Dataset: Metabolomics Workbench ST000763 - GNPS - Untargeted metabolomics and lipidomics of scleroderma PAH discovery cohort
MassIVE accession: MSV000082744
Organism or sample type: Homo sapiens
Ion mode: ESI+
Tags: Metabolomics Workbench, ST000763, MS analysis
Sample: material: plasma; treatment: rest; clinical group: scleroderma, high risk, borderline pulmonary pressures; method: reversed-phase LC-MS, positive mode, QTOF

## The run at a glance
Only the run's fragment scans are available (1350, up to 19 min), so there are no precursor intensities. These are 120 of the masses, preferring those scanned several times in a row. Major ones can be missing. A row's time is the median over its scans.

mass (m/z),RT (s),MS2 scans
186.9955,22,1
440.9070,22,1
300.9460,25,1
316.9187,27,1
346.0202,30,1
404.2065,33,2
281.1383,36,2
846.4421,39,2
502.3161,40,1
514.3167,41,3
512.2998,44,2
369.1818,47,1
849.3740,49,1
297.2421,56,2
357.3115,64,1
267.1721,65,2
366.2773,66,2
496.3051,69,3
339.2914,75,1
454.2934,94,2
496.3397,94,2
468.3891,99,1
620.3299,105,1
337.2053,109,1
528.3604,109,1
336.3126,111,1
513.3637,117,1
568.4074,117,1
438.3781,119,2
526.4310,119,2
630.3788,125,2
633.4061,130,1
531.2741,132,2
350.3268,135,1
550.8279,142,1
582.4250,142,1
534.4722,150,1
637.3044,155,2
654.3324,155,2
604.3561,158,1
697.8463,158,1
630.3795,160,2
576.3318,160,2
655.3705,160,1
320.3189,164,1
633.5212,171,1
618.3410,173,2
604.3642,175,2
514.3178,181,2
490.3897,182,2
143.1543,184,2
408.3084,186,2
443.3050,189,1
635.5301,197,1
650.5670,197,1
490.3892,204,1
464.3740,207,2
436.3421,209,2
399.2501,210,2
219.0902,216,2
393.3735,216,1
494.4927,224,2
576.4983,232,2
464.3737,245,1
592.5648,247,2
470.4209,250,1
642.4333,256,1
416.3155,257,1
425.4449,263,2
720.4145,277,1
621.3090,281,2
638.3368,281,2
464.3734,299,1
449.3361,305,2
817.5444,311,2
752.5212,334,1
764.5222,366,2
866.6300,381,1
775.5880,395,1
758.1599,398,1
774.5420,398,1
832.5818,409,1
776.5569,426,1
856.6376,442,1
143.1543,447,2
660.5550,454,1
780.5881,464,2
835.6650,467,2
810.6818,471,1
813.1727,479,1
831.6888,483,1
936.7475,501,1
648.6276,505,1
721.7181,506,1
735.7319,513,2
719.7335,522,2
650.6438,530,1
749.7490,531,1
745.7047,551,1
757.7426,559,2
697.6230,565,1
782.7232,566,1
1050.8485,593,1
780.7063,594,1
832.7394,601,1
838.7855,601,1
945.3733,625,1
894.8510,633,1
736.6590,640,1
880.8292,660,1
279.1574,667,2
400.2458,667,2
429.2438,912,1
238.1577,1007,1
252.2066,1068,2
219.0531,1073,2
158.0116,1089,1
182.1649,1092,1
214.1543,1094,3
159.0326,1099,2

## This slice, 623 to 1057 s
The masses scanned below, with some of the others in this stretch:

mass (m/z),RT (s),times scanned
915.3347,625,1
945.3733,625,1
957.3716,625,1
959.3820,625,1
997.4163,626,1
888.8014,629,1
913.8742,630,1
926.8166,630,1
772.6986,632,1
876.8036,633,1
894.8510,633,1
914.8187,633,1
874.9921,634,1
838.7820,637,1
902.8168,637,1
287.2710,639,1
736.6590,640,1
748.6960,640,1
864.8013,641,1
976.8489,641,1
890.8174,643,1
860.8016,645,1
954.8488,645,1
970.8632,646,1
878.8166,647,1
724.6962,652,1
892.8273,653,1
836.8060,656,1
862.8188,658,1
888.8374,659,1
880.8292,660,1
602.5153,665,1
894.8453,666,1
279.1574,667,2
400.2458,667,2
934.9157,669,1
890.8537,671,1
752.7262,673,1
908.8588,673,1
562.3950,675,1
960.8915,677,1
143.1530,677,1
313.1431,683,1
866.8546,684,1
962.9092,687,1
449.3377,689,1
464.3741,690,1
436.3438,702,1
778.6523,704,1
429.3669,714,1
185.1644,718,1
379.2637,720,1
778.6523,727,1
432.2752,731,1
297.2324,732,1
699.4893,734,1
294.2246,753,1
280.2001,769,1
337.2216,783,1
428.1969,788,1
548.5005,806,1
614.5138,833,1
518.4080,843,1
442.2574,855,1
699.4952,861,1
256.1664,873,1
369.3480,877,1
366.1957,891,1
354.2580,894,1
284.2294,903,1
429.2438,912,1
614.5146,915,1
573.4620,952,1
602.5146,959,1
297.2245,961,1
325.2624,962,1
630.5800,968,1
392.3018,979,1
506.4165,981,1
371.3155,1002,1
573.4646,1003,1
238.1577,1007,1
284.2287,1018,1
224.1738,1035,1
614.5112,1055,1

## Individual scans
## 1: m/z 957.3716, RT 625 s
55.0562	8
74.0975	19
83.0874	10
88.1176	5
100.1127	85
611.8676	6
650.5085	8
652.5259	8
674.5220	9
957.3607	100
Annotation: By mass alone: 100.1127 C6H14N+, 74.0975 C4H12N+.

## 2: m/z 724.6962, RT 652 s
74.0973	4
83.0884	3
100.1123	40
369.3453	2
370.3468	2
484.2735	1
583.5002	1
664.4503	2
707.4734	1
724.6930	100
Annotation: Best ion formula, uncertain: C49H90NO2+.
Assigned peaks: 724.6930 C49H90NO2+ precursor; 370.3468 C26H44N+

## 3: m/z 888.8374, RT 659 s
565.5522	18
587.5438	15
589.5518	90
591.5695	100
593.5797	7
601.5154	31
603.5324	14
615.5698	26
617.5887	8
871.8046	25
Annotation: Best ion formula, uncertain: C57H110NO5+.

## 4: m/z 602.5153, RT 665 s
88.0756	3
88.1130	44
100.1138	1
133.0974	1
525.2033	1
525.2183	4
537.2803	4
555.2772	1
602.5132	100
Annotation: Candidate ion formulas, none certain: C38H68NO4+, score 0.46. By mass alone: 88.1130 C5H14N+, 88.0756 C4H10NO+.

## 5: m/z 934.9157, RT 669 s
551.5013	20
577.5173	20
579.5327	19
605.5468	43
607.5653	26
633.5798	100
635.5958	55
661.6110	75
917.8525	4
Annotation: Best ion formula, uncertain: C60H120NO5+.

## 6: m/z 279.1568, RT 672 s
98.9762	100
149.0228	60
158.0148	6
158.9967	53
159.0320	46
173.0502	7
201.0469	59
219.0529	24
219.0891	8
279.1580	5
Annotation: Probably not a sample metabolite as such: calcium adduct ion, CaC10H27N2O4+.

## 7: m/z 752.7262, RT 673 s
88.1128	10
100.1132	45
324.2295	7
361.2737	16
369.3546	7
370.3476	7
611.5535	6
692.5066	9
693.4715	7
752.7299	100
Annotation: By mass alone: 100.1132 C6H14N+, 88.1128 C5H14N+.

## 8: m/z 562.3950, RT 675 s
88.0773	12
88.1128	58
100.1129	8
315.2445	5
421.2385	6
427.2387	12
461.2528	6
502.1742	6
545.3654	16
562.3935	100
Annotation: By mass alone: 100.1129 C6H14N+, 88.1128 C5H14N+.

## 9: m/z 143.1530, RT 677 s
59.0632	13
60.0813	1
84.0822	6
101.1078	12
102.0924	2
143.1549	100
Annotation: Ion C8H19N2+, likely [M+H]+ of C8H18N2; structure open.

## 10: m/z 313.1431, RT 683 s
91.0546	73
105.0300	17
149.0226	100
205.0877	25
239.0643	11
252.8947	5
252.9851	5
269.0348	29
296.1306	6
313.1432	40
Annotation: [M+H]+ of C19H20O4; probably Benzyl butyl phthalate, CCCCOC(=O)c1ccccc1C(=O)OCc1ccccc1 or a near isomer. A better scan would help confirm this.
Assigned peaks: 313.1432 C19H21O4+ precursor; 205.0877 C12H13O3+; 149.0226 C8H5O3+; 91.0546 C7H7+

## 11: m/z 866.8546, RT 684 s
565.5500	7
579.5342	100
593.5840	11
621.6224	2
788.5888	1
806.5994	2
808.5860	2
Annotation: Composition C55H112NO5+; not identified further. A better scan would help confirm this.

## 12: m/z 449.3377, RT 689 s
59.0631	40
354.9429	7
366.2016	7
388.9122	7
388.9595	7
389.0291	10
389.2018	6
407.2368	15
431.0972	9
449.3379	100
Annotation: Unknown.

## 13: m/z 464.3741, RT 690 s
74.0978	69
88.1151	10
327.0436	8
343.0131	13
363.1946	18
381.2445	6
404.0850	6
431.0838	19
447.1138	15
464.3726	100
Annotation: Best ion formula, uncertain: C28H50NO4+.

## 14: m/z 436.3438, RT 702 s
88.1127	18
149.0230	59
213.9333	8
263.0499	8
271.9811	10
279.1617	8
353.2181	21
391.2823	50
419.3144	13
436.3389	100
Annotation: By mass alone: 88.1127 C5H14N+.

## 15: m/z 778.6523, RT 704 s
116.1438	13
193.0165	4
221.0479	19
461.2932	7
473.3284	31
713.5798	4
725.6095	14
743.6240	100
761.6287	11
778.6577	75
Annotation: Neutral losses: NH3 to 761.6287. By mass alone: 116.1438 C7H18N+.

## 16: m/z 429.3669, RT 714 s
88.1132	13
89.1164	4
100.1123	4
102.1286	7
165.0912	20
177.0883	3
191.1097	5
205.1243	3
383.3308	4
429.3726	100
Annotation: Candidate ion formulas, none certain: C24H49N2O4+, score 0.33. By mass alone: 102.1286 C6H16N+, 100.1123 C6H14N+, 88.1132 C5H14N+.

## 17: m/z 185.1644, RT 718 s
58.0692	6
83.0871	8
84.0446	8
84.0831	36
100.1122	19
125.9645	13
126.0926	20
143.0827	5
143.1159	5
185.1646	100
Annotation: Best ion formula, uncertain: C10H21N2O+. A better scan would help confirm this.

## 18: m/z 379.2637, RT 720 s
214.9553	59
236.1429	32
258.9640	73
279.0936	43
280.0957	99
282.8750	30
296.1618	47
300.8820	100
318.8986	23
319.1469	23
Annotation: Unassigned.

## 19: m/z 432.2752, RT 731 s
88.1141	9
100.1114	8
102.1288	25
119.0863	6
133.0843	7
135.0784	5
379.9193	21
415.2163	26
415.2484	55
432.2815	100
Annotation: Neutral losses: NH3 to 415.2484. By mass alone: 119.0863 C9H11+, 102.1288 C6H16N+, 100.1114 C6H14N+.

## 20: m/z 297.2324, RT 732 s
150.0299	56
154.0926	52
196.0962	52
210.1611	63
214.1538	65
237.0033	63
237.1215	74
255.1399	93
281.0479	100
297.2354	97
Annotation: Unassigned.

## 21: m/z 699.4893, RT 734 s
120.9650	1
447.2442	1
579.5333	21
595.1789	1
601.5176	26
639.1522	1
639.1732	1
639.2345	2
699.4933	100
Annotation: A weak lead: PA 34:0, C37H73O8P, [M+Na]+. A better scan would help confirm this.
Assigned peaks: 699.4933 C37H73NaO8P+ precursor; 601.5176 C37H70NaO4+ (H3PO4 lost); 579.5333 C35H72NaO4+

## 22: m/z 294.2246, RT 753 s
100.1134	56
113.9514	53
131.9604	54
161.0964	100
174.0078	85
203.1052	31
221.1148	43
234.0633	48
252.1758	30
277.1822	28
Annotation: By mass alone: 100.1134 C6H14N+.

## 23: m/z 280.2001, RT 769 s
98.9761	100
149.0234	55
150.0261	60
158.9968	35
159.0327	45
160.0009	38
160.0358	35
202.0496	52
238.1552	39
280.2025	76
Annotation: Neutral losses: C3H6 to 238.1552.

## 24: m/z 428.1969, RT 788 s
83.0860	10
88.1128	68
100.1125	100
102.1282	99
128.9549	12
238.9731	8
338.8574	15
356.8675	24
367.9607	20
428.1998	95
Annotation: Candidate ion formulas, none certain: C26H26N3O3+, score 0.34; C24H31NO4P+, score 0.13. By mass alone: 102.1282 C6H16N+, 100.1125 C6H14N+, 88.1128 C5H14N+, 83.0860 C6H11+.

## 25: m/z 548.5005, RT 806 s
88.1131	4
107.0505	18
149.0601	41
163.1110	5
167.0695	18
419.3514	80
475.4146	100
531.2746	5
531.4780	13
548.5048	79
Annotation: [M+NH4]+ of C35H62O3; probably Irganox 1076, CCCCCCCCCCCCCCCCCCOC(=O)CCc1cc(C(C)(C)C)c(O)c(C(C)(C)C)c1 or a near isomer. Likely class: Fatty Acyls.
Ranked candidates for C35H62O3 [M+NH4]+: Irganox 1076, CCCCCCCCCCCCCCCCCCOC(=O)CCc1cc(C(C)(C)C)c(O)c(C(C)(C)C)c1, p=0.45; octadecyl 3-(2,3-ditert-butyl-4-hydroxyphenyl)propanoate, CCCCCCCCCCCCCCCCCCOC(=O)CCc1ccc(O)c(C(C)(C)C)c1C(C)(C)C, p=0.03; not listed, p=0.52
Assigned peaks: 548.5048 C35H66NO3+ precursor; 531.4780 C35H63O3+ (NH3 lost); 475.4146 C31H55O3+ (C4H11N lost); 419.3514 C27H47O3+; 167.0695 C9H11O3+; 163.1110 C11H15O+; 149.0601 C9H9O2+; 107.0505 C7H7O+

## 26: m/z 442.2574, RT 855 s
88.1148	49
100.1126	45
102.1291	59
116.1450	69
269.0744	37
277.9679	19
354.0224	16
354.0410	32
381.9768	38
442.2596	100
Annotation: By mass alone: 102.1291 C6H16N+, 100.1126 C6H14N+.

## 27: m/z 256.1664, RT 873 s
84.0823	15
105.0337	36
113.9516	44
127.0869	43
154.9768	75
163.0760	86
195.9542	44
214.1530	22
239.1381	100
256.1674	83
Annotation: Best ion formula, uncertain: C12H22N3O3+. A better scan would help confirm this.
Assigned peaks: 256.1674 C12H22N3O3+ precursor; 239.1381 C12H19N2O3+ (NH3 lost); 163.0760 C10H11O2+; 127.0869 C6H11N2O+; 105.0337 C7H5O+

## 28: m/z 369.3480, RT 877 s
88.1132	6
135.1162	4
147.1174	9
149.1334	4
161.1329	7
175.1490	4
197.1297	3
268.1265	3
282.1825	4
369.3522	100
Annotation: Best ion formula, uncertain: C27H45+.

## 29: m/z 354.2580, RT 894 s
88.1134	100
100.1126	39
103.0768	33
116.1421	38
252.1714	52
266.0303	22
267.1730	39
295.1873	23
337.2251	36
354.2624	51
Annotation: By mass alone: 100.1126 C6H14N+, 88.1134 C5H14N+.

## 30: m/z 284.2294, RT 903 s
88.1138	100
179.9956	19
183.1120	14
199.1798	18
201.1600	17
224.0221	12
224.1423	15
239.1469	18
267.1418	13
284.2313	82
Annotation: No confident match or formula.

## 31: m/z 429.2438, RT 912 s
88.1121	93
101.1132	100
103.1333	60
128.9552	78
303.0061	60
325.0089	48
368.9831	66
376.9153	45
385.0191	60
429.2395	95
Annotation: By mass alone: 88.1121 C5H14N+.

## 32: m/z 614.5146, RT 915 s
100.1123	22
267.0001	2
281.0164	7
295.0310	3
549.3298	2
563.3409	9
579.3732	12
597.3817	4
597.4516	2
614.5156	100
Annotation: By mass alone: 100.1123 C6H14N+.

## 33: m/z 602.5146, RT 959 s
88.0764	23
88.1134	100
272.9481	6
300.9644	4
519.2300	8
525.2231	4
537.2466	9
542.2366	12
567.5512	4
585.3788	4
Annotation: Candidate ion formulas, none certain: C38H68NO4+, score 0.20. By mass alone: 88.1134 C5H14N+, 88.0764 C4H10NO+.

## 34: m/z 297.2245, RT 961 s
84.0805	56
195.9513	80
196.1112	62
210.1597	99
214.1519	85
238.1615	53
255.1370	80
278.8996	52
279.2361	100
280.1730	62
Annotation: By mass alone: 84.0805 C5H10N+.

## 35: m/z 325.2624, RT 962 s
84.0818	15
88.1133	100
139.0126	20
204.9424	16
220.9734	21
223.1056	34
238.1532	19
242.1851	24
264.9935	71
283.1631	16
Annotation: By mass alone: 88.1133 C5H14N+, 84.0818 C5H10N+.

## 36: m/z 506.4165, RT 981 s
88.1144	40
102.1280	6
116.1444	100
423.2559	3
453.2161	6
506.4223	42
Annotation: By mass alone: 116.1444 C7H18N+, 102.1280 C6H16N+.

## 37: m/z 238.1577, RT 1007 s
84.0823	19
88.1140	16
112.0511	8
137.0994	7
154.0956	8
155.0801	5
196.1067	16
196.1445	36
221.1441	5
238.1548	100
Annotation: Not annotated.

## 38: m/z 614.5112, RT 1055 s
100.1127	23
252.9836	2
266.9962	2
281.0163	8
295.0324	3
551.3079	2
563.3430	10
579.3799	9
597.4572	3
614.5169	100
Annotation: By mass alone: 100.1127 C6H14N+.

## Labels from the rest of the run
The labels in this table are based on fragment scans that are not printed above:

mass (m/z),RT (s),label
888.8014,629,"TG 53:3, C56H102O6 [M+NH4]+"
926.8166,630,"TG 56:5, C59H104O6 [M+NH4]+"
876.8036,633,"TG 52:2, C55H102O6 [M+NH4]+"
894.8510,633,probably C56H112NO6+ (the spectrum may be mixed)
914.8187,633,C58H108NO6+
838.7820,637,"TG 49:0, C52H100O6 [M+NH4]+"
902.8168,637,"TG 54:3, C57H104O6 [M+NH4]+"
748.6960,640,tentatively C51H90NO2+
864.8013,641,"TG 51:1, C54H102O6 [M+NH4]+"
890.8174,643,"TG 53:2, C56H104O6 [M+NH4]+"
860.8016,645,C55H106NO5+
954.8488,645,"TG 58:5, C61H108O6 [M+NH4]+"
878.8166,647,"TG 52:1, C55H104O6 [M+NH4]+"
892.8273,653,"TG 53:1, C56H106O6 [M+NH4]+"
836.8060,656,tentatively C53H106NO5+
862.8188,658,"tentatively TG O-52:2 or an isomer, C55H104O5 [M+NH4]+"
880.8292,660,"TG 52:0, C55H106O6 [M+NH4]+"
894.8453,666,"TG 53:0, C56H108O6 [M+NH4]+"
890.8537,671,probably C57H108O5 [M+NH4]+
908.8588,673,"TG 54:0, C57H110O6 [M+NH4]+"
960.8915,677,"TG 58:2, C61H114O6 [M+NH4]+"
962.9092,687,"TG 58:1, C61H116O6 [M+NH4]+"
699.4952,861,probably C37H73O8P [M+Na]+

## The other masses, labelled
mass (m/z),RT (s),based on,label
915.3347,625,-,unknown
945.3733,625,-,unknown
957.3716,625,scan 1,unknown
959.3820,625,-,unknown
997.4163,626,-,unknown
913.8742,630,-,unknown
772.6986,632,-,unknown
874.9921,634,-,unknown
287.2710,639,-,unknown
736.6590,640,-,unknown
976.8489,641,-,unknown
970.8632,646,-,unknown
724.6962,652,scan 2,tentatively C49H90NO2+
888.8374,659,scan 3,tentatively C57H110NO5+
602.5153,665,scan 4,unknown
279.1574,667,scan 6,probably a calcium adduct ion
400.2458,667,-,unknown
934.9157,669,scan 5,tentatively C60H120NO5+
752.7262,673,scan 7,unknown
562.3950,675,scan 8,unknown
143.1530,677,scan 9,probably C8H18N2 [M+H]+
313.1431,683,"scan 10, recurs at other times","likely Benzyl butyl phthalate or an isomer, C19H20O4 [M+H]+, usually a lab contaminant (perhaps background, or a peak's tail)"
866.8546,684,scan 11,probably C55H112NO5+
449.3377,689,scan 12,unknown
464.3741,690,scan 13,tentatively C28H50NO4+
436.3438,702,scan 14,unknown
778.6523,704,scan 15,unknown
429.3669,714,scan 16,unknown
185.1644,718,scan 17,tentatively C10H21N2O+
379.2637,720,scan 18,unknown
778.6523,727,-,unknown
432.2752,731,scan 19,unknown
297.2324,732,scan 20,unknown
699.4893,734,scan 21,"tentatively PA 34:0, C37H73O8P [M+Na]+"
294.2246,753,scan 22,unknown
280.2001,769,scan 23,unknown
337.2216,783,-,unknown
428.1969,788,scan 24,unknown
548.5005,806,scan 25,"likely Irganox 1076 or an isomer, C35H62O3 [M+NH4]+, usually a lab contaminant"
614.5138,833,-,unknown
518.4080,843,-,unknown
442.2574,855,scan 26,unknown
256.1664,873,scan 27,tentatively C12H22N3O3+
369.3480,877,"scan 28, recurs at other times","tentatively C27H45+ (perhaps background, or a peak's tail)"
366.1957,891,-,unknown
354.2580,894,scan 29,unknown
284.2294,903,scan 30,unknown
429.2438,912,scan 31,unknown
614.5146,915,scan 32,unknown
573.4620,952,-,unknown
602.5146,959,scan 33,unknown
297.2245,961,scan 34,unknown
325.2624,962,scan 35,unknown
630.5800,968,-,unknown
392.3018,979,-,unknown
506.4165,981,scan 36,unknown
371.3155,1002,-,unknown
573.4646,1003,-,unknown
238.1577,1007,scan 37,unknown
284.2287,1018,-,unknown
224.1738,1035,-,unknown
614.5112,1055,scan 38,unknown